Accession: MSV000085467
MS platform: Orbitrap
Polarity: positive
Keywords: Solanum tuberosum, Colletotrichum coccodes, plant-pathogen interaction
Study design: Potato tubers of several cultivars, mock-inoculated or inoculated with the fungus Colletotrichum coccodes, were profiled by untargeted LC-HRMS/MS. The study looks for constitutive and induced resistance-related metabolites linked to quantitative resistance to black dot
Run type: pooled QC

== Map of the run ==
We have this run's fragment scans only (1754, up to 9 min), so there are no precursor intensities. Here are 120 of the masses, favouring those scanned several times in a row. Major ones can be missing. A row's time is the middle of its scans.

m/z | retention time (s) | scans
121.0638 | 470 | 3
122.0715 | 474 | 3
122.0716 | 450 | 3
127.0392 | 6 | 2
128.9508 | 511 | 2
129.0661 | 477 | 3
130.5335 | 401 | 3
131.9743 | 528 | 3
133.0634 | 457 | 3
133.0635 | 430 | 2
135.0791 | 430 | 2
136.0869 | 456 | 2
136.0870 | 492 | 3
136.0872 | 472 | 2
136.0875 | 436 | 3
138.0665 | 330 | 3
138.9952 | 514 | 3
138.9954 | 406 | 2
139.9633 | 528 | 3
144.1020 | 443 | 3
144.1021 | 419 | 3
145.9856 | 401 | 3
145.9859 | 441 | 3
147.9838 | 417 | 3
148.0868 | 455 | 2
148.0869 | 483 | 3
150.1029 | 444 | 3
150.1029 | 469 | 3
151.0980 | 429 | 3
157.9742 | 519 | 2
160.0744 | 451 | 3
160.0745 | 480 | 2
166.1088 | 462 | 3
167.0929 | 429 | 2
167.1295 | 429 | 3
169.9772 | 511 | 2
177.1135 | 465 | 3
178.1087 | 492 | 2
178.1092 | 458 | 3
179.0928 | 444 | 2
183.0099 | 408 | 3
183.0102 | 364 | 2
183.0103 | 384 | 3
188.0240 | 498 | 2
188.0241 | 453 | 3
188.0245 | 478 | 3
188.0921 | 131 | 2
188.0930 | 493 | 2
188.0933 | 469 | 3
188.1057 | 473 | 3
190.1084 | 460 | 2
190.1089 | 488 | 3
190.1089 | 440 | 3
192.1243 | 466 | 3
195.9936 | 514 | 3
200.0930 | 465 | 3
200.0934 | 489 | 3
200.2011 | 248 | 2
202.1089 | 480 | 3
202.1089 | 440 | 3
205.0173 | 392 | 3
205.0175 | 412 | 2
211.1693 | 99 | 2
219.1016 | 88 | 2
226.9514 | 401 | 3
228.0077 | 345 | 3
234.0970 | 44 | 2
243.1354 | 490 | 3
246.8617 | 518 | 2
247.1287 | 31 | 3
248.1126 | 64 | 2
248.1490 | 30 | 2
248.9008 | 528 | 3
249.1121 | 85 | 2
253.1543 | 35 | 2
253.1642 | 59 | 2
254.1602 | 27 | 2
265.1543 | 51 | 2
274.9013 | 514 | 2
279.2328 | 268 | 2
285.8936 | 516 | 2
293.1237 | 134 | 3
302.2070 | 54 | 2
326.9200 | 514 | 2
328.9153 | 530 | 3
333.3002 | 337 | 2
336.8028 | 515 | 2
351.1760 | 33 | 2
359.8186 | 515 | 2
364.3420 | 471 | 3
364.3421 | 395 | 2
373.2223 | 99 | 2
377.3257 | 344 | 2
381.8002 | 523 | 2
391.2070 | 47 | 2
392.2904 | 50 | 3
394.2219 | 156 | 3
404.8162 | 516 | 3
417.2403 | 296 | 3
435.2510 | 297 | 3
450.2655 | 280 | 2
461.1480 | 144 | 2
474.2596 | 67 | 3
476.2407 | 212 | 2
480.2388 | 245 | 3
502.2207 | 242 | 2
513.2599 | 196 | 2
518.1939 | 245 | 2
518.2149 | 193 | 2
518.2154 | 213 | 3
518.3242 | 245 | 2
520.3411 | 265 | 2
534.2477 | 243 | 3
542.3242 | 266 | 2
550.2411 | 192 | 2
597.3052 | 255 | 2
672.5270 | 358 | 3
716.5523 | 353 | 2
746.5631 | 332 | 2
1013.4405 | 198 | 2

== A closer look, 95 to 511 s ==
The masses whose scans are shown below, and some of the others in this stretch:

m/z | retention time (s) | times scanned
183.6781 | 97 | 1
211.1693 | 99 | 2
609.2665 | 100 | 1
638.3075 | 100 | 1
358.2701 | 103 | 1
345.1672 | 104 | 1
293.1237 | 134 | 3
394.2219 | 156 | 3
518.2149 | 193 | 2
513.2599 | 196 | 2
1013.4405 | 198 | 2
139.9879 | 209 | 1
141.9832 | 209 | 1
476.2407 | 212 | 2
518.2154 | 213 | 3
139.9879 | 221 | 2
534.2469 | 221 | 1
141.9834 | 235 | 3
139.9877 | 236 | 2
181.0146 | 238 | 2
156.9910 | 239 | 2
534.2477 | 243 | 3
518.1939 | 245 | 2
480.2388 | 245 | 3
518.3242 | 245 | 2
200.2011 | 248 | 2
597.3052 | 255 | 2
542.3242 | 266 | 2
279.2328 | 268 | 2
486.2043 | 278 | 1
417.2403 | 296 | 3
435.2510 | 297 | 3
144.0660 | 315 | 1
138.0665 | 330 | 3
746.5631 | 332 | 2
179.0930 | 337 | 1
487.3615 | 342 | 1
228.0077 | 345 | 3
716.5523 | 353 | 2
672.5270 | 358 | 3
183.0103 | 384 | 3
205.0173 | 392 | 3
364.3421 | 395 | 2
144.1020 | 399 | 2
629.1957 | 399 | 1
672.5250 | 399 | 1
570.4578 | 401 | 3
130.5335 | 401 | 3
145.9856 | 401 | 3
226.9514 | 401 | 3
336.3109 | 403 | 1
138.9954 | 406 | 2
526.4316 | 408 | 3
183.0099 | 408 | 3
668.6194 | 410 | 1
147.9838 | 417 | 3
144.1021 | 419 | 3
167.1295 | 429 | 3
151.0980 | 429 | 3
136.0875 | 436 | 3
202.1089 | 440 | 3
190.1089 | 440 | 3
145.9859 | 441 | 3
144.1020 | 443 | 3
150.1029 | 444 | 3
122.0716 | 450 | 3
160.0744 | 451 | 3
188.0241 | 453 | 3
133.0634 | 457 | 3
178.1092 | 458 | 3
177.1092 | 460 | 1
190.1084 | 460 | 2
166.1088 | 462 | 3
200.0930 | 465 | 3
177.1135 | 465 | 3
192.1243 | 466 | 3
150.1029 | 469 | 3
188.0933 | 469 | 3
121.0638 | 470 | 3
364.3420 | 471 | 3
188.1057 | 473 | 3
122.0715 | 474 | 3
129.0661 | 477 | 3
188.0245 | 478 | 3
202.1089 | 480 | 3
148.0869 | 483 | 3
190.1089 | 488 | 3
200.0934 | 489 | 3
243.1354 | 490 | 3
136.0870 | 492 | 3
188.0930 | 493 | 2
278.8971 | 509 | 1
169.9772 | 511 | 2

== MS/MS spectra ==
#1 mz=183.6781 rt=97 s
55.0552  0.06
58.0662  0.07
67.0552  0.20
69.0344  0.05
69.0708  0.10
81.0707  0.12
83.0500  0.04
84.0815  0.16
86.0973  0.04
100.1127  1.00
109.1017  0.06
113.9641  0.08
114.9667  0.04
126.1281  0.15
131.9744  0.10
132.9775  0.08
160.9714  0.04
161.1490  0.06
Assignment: No formula scored well. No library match.

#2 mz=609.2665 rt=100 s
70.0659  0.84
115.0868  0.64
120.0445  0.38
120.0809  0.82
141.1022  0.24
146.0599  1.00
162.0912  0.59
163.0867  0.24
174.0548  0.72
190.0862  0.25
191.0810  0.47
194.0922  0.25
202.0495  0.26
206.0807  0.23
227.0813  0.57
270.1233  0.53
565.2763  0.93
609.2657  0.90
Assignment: Likely formula C30H36N6O8 ([M+H]+, ion C30H37N6O8+).
Annotated peaks:
70.0659 C4H8N+
115.0868 C5H11N2O+
120.0445 C7H6NO+
120.0809 C8H10N+
141.1022 C7H13N2O+
146.0599 C9H8NO+
162.0912 C10H12NO+
163.0867 C9H11N2O+
174.0548 C10H8NO2+
190.0862 C11H12NO2+
191.0810 C10H11N2O2+
194.0922 C9H12N3O2+
202.0495 C11H8NO3+
206.0807 C11H12NO3+
227.0813 C13H11N2O2+
270.1233 C15H16N3O2+
565.2763 C29H37N6O6+
609.2657 precursor

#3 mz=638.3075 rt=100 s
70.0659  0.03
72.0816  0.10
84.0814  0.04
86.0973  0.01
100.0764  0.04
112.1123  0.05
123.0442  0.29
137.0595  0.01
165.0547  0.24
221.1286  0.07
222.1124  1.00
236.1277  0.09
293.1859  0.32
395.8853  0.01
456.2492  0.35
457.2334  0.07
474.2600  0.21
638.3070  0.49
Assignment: [M+H]+ of C34H43N3O9; best candidate, uncertain: O=C(CCc1ccc(O)c(O)c1)NCCCCN(CCCNC(=O)CCc1ccc(O)c(O)c1)C(=O)CCc1ccc(O)c(O)c1. Likely class: Phenols.
Annotated peaks:
72.0816 C4H10N+
100.0764 C5H10NO+
112.1123 C7H14N+
123.0442 C7H7O2+
165.0547 C9H9O3+
221.1286 C12H17N2O2+
222.1124 C12H16NO3+
236.1277 C13H18NO3+
293.1859 C16H25N2O3+
456.2492 C25H34N3O5+
457.2334 C25H33N2O6+
474.2600 C25H36N3O6+
638.3070 precursor
Candidates for C34H43N3O9 [M+H]+, with the chance of each:
56% O=C(CCc1ccc(O)c(O)c1)NCCCCN(CCCNC(=O)CCc1ccc(O)c(O)c1)C(=O)CCc1ccc(O)c(O)c1
3% O=C(CCc1ccc(O)c(O)c1)NCCCNCCCCN(C(=O)CCc1ccc(O)c(O)c1)C(=O)CCc1ccc(O)c(O)c1 (in silico)
41% other

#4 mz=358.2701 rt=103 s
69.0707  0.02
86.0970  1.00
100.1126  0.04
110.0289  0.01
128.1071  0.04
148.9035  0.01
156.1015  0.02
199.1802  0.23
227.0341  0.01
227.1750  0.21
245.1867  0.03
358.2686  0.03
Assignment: Likely formula C18H35N3O4 ([M+H]+, ion C18H36N3O4+).
Annotated peaks:
86.0970 C5H12N+
199.1802 C11H23N2O+
227.1750 C12H23N2O2+
358.2686 precursor
Candidates for C18H35N3O4 [M+H]+, with the chance of each:
15% Leu-leu-leu, CC(C)CC(N)C(=O)NC(CC(C)C)C(=O)NC(CC(C)C)C(=O)O
4% Ile-Ile-Ile, CCC(C)C(N)C(=O)NC(C(=O)NC(C(=O)O)C(C)CC)C(C)CC
81% other

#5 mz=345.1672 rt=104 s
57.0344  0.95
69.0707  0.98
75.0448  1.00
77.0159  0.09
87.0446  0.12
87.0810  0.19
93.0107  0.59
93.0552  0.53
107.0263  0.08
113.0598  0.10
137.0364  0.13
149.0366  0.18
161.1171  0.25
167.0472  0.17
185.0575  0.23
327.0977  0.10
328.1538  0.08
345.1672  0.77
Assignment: Fragments with one fitting formula: 93.0552 C3H9O3+, 87.0810 C5H11O+, 87.0446 C4H7O2+, 75.0448 C3H7O2+, 69.0707 C5H9+, 57.0344 C3H5O+. Candidate ion formulas, none certain: C13H30O8P+ 0.23. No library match.

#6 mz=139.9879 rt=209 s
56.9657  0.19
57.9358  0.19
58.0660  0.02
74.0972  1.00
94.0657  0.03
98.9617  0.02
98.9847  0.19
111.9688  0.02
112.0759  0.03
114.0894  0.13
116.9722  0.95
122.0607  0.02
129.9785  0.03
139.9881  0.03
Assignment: Reads as inorganic or metal-containing ion. This scan alone may not settle the call.

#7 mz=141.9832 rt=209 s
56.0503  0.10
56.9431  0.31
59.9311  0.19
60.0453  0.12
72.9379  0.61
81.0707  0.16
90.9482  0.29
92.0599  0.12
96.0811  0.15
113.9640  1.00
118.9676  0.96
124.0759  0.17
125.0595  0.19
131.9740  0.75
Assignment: Probably not a sample metabolite as such: chromium adduct ion, CrC2H6N2O2+.

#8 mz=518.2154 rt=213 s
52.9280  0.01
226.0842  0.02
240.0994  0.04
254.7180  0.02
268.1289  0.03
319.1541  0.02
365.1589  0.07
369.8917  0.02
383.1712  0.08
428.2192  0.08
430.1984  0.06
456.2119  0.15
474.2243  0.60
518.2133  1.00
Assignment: Likely formula C28H33NO7 ([M+Na]+, ion C28H33NNaO7+). Likely class: Cytochalasans.
Annotated peaks:
240.0994 C13H15NNaO2+
428.2192 C26H31NNaO3+
430.1984 C25H29NNaO4+
474.2243 C27H33NNaO5+
518.2133 precursor

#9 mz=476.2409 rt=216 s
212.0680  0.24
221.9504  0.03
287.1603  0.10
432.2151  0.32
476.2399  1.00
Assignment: Tentative composition C27H35NNaO5+. Another ion of the same compound would help confirm this.
Annotated peaks:
212.0680 C11H11NNaO2+
432.2151 C25H31NNaO4+
476.2399 precursor

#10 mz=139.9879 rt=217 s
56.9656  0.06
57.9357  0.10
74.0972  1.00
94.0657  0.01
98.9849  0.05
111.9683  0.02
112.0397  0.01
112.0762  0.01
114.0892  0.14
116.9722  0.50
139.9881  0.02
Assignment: Reads as inorganic or metal-containing ion. This scan alone may not settle the call.

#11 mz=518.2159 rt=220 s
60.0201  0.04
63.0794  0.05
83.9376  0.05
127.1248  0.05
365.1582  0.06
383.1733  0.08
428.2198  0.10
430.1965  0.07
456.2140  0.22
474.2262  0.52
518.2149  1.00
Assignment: Likely formula C28H33NO7 ([M+Na]+, ion C28H33NNaO7+). Likely class: Cytochalasans.
Annotated peaks:
383.1733 C22H25NO5+•
428.2198 C26H31NNaO3+
456.2140 C27H31NNaO4+
474.2262 C27H33NNaO5+
518.2149 precursor

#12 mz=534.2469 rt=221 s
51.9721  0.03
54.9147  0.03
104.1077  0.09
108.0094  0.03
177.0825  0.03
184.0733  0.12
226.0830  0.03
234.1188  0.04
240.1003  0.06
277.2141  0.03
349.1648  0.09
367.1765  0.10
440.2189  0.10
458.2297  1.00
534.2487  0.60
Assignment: Tentative composition C29H37NNaO7+. Another ion of the same compound would help confirm this.
Annotated peaks:
104.1077 C5H14NO+
240.1003 C13H15NNaO2+
349.1648 C19H25O6+
367.1765 C19H27O7+
440.2189 C27H31NNaO3+
458.2297 C27H33NNaO4+
534.2487 precursor

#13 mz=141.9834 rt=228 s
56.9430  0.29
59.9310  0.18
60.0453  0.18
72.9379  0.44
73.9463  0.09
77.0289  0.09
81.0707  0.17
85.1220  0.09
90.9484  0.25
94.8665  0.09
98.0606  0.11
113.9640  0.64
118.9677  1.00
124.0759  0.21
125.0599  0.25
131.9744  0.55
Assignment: Probably not a sample metabolite as such: chromium adduct ion, CrC2H6N2O2+.

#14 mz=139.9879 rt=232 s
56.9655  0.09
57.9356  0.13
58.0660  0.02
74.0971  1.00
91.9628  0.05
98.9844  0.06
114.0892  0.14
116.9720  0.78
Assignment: Reads as inorganic or metal-containing ion. This scan alone may not settle the call.

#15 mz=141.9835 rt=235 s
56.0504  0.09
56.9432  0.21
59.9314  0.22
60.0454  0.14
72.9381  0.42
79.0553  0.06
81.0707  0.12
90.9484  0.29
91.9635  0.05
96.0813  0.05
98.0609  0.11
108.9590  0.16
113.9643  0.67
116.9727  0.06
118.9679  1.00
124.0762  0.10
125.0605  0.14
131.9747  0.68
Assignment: Probably not a sample metabolite as such: chromium adduct ion, CrC2H6N2O2+.

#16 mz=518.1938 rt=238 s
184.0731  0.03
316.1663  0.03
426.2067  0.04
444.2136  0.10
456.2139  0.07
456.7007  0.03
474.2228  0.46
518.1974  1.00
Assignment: Ion formula C28H33KNO6+; adduct and structure open. Another ion of the same compound would help confirm this.

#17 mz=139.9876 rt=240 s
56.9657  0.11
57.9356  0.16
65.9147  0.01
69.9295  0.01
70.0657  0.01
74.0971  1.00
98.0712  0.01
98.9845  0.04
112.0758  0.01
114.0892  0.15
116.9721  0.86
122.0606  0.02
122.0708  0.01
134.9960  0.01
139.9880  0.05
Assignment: Reads as inorganic or metal-containing ion. This scan alone may not settle the call.

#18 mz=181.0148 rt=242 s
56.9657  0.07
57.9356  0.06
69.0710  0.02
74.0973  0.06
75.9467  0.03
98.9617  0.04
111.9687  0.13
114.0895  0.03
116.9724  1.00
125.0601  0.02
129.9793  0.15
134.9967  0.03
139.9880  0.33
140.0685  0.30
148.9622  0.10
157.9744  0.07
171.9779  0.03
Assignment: Reads as inorganic or metal-containing ion.

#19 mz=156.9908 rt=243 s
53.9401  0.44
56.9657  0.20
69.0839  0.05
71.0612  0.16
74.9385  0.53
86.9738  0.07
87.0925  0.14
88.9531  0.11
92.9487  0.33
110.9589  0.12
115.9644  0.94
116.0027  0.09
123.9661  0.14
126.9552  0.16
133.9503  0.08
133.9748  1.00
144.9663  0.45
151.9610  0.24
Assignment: Reads as inorganic or metal-containing ion.

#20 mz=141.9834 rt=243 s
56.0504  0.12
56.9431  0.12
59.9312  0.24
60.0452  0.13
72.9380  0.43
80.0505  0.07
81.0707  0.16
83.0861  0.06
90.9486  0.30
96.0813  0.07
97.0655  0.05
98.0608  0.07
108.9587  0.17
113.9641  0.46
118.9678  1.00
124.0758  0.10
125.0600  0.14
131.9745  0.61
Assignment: Probably not a sample metabolite as such: chromium adduct ion, CrC2H6N2O2+.

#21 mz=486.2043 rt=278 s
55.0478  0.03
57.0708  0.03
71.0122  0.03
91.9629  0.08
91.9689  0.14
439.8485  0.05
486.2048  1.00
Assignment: Ion formula C28H33KNO4+; adduct and structure open. Another ion of the same compound would help confirm this.

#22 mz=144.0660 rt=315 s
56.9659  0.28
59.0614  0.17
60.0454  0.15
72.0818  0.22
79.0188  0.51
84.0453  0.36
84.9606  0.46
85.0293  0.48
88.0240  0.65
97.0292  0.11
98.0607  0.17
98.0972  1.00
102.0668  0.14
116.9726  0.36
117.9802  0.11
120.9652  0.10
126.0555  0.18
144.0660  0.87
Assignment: Tentative composition C6H10NO3+. This spectrum alone may not be enough to confirm it.

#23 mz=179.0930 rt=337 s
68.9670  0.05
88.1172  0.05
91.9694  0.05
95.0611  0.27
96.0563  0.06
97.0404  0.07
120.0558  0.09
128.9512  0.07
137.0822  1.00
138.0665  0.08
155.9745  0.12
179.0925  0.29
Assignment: Likely formula C8H10N4O ([M+H]+, ion C8H11N4O+).
Annotated peaks:
95.0611 C5H7N2+
96.0563 C4H6N3+
97.0404 C4H5N2O+
120.0558 C6H6N3+
137.0822 C6H9N4+
138.0665 C6H8N3O+
179.0925 precursor

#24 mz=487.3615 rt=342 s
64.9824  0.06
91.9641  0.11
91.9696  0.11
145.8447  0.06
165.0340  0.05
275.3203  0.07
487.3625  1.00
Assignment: Tentative composition C25H52NaO7+. Another ion of the same compound would help confirm this.

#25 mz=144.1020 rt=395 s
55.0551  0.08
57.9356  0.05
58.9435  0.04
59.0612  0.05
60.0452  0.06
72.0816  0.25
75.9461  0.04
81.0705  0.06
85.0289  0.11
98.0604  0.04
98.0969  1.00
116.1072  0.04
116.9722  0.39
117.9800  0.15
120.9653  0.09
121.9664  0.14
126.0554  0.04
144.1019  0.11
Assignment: Ion formula C7H14NO2+; adduct and structure open. Likely class: Carboxylic acids and derivatives.
Annotated peaks:
55.0551 C4H7+
60.0452 C2H6NO+
72.0816 C4H10N+
81.0705 C6H9+
85.0289 C4H5O2+
98.0604 C5H8NO+
98.0969 C6H12N+
144.1019 precursor

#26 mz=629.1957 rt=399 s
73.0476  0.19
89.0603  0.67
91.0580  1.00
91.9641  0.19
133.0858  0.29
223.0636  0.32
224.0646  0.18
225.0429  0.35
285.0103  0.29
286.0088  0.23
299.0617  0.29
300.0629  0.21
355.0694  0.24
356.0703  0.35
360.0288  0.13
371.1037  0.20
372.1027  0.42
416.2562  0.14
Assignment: Fragments with one fitting formula: 89.0603 C4H9O2+. No formula scored well. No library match.

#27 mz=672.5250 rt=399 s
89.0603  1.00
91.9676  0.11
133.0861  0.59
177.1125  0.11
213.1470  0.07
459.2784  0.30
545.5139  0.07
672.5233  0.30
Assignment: Likely formula C34H70O11 ([M+NH4]+, ion C34H74NO11+). Likely class: Organooxygen compounds.
Annotated peaks:
89.0603 C4H9O2+
133.0861 C6H13O3+
177.1125 C8H17O4+
459.2784 C20H43O11+
545.5139 C33H69O5+
672.5233 precursor
Candidates for C34H70O11 [M+NH4]+, with the chance of each:
28% CCCCCCCCCCCCCCOCCOCCOCCOCCOCCOCCOCCOCCOCCOCCO
5% CCCCCCCCCCCCC(C)OCCOCCOCCOCCOCCOCCOCCOCCOCCOCCO (in silico)
67% other

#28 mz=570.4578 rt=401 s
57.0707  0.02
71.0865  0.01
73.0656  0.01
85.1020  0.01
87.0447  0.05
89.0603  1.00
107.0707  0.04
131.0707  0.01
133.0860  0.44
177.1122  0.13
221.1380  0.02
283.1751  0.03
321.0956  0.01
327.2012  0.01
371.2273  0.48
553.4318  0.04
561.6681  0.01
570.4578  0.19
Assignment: Likely formula C29H60O9 ([M+NH4]+, ion C29H64NO9+). Likely class: Organooxygen compounds.
Annotated peaks:
87.0447 C4H7O2+
89.0603 C4H9O2+
133.0860 C6H13O3+
177.1122 C8H17O4+
371.2273 C16H35O9+
570.4578 precursor
Candidates for C29H60O9 [M+NH4]+, with the chance of each:
26% CCCCCCCCCCCC(C)OCCOCCOCCOCCOCCOCCOCCOCCO
14% CCCCCCCCCCCCCOCCOCCOCCOCCOCCOCCOCCOCCO
4% CCCCCCCCCCC(CC)OCCOCCOCCOCCOCCOCCOCCOCCO (in silico)
3% CCCCCCC(CCCCCC)OCCOCCOCCOCCOCCOCCOCCOCCO (in silico)
53% other

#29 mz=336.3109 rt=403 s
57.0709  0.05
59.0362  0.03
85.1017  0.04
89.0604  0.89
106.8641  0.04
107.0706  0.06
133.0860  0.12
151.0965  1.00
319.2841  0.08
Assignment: [M+NH4]+ of C18H38O4: Triethylene Glycol Monododecyl Ether, CCCCCCCCCCCCOCCOCCOCCO, or an isomer much like it. Likely class: Organooxygen compounds.
Annotated peaks:
57.0709 C4H9+
107.0706 C4H11O3+
151.0965 C6H15O4+
319.2841 C18H39O4+
Candidates for C18H38O4 [M+NH4]+, with the chance of each:
42% Triethylene Glycol Monododecyl Ether, CCCCCCCCCCCCOCCOCCOCCO
6% 2-[2-[2-(10-methylundecoxy)ethoxy]ethoxy]ethanol, CC(C)CCCCCCCCCOCCOCCOCCO
5% 2-[2-[2-(3-methylundecoxy)ethoxy]ethoxy]ethanol, CCCCCCCCC(C)CCOCCOCCOCCO
4% 2-[2-[2-(9-methylundecoxy)ethoxy]ethoxy]ethanol, CCC(C)CCCCCCCCOCCOCCOCCO
3% 2-[2-[2-(5-methylundecoxy)ethoxy]ethoxy]ethanol, CCCCCCC(C)CCCCOCCOCCOCCO
40% other

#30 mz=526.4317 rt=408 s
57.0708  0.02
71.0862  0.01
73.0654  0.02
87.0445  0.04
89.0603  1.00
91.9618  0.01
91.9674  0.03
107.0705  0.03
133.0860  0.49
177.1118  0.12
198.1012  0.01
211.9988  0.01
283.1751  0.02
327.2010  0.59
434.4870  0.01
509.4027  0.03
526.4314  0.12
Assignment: Likely formula C27H56O8 ([M+NH4]+, ion C27H60NO8+). Likely class: Organooxygen compounds.
Annotated peaks:
87.0445 C4H7O2+
327.2010 C14H31O8+
526.4314 precursor
Candidates for C27H56O8 [M+NH4]+, with the chance of each:
19% CCCCCCCCCCCCCOCCOCCOCCOCCOCCOCCOCCO
10% CCCCCCCCCCCC(C)OCCOCCOCCOCCOCCOCCOCCO (in silico)
71% other

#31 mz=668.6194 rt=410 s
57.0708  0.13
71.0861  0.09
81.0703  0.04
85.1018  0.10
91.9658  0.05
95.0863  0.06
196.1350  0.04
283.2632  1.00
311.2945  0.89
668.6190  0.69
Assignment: Tentative composition C41H82NO5+.
Annotated peaks:
57.0708 C4H9+
71.0861 C5H11+
85.1018 C6H13+
95.0863 C7H11+
283.2632 C18H35O2+
311.2945 C20H39O2+
668.6190 precursor

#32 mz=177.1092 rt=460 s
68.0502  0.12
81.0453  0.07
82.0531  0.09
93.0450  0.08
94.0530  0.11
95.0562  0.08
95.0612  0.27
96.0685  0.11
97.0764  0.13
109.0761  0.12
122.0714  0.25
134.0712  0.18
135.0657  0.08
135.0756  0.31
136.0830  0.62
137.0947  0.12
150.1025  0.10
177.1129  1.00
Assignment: Fragments with one fitting formula: 109.0761 C6H9N2+. No formula scored well. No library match.

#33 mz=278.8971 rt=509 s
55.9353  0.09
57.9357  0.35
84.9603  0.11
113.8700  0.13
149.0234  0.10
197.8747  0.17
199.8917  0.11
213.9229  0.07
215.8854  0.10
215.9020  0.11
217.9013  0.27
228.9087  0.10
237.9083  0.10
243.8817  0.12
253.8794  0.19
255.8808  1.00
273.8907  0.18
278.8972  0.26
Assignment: Reads as inorganic or metal-containing ion.

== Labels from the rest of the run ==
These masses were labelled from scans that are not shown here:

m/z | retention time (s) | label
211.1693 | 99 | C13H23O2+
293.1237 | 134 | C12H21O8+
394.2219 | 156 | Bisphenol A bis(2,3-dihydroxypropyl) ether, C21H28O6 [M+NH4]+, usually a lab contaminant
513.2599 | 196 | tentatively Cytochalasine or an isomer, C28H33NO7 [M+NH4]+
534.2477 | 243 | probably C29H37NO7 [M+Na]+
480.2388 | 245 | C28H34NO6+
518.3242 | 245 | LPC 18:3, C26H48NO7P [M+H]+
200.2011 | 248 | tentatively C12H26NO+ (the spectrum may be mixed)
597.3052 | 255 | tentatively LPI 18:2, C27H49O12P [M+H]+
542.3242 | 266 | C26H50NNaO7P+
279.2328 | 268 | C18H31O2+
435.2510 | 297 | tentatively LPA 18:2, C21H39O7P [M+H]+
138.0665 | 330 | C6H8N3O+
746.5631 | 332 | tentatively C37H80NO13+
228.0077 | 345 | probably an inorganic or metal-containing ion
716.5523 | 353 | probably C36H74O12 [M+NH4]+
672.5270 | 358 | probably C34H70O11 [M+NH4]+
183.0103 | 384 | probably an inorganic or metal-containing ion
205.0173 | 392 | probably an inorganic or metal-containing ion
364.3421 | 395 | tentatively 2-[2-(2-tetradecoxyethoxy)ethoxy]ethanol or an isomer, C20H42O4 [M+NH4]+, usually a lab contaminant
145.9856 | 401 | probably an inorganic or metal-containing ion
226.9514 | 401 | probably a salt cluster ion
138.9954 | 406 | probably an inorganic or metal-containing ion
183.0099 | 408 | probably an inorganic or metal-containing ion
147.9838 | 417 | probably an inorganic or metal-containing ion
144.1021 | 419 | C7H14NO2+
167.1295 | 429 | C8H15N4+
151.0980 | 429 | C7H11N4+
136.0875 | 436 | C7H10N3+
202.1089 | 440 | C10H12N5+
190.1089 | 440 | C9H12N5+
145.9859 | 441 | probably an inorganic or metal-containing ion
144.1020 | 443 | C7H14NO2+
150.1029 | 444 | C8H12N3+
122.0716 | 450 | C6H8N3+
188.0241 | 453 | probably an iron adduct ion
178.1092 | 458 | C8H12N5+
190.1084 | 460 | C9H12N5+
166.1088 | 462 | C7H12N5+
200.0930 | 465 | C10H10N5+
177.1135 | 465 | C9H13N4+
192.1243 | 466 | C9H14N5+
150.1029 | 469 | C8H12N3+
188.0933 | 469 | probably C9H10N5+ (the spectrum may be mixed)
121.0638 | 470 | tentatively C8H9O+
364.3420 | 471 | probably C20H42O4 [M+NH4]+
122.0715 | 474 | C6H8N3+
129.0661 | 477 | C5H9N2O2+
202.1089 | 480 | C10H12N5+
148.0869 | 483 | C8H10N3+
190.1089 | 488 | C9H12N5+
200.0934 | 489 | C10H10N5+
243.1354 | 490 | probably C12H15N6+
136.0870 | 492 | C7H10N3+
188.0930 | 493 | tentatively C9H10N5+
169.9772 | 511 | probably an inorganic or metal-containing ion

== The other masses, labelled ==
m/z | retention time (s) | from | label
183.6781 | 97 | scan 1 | not assigned
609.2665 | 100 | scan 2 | probably C30H36N6O8 [M+H]+
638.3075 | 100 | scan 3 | tentatively O=C(CCc1ccc(O)c(O)c1)NCCCCN(CCCNC(=O)CCc1ccc(O)c(O)c1)C(=O)CCc1ccc(O)c(O)c1, C34H43N3O9 [M+H]+
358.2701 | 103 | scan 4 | probably C18H35N3O4 [M+H]+
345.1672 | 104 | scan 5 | not assigned
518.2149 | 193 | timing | probably [M+Na]+ of the molecule that gives 513.2599 (tentatively Cytochalasine or an isomer)
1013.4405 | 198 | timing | probably [2M+Na]+ of the molecule that gives 513.2599 (tentatively Cytochalasine or an isomer)
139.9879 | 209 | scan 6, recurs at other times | probably an inorganic or metal-containing ion (perhaps background, or a peak's tail)
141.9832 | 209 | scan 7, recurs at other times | probably a chromium adduct ion (perhaps background, or a peak's tail)
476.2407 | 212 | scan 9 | tentatively C27H35NNaO5+
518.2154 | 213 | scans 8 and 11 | probably C28H33NO7 [M+Na]+
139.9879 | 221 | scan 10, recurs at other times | probably an inorganic or metal-containing ion (perhaps background, or a peak's tail)
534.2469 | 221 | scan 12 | tentatively C29H37NNaO7+
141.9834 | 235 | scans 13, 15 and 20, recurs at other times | probably a chromium adduct ion (perhaps background, or a peak's tail)
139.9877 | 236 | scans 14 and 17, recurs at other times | probably an inorganic or metal-containing ion (perhaps background, or a peak's tail)
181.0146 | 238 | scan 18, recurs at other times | probably an inorganic or metal-containing ion (perhaps background, or a peak's tail)
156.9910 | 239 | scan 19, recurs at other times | probably an inorganic or metal-containing ion (perhaps background, or a peak's tail)
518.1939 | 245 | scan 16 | probably C28H33KNO6+
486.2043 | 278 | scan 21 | probably C28H33KNO4+
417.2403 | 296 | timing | probably [M+H-H2O]+ of the molecule that gives 435.2510 (tentatively LPA 18:2)
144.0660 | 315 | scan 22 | tentatively C6H10NO3+
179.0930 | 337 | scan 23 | probably C8H10N4O [M+H]+
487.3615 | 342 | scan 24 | tentatively C25H52NaO7+
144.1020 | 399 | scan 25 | C7H14NO2+
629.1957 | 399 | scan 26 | not assigned
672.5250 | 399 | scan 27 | probably C34H70O11 [M+NH4]+
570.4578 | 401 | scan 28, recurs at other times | probably C29H60O9 [M+NH4]+ (perhaps background, or a peak's tail)
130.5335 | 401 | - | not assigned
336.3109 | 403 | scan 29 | Triethylene Glycol Monododecyl Ether or an isomer, C18H38O4 [M+NH4]+, usually a lab contaminant
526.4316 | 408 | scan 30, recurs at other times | probably C27H56O8 [M+NH4]+ (perhaps background, or a peak's tail)
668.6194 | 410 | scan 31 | tentatively C41H82NO5+
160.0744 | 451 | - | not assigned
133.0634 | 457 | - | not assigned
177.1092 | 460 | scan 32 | not assigned
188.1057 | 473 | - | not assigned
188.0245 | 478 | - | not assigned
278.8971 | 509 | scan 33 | probably an inorganic or metal-containing ion

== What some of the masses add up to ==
- At 196 s, 3 masses probably come from one molecule, tentatively Cytochalasine or an isomer (C28H33NO7): 513.2599 [M+NH4]+, 518.2149 [M+Na]+ and 1013.4405 [2M+Na]+.
- At 297 s, 2 masses probably come from one molecule, tentatively LPA 18:2 (C21H39O7P): 435.2510 [M+H]+ and 417.2403 [M+H-H2O]+.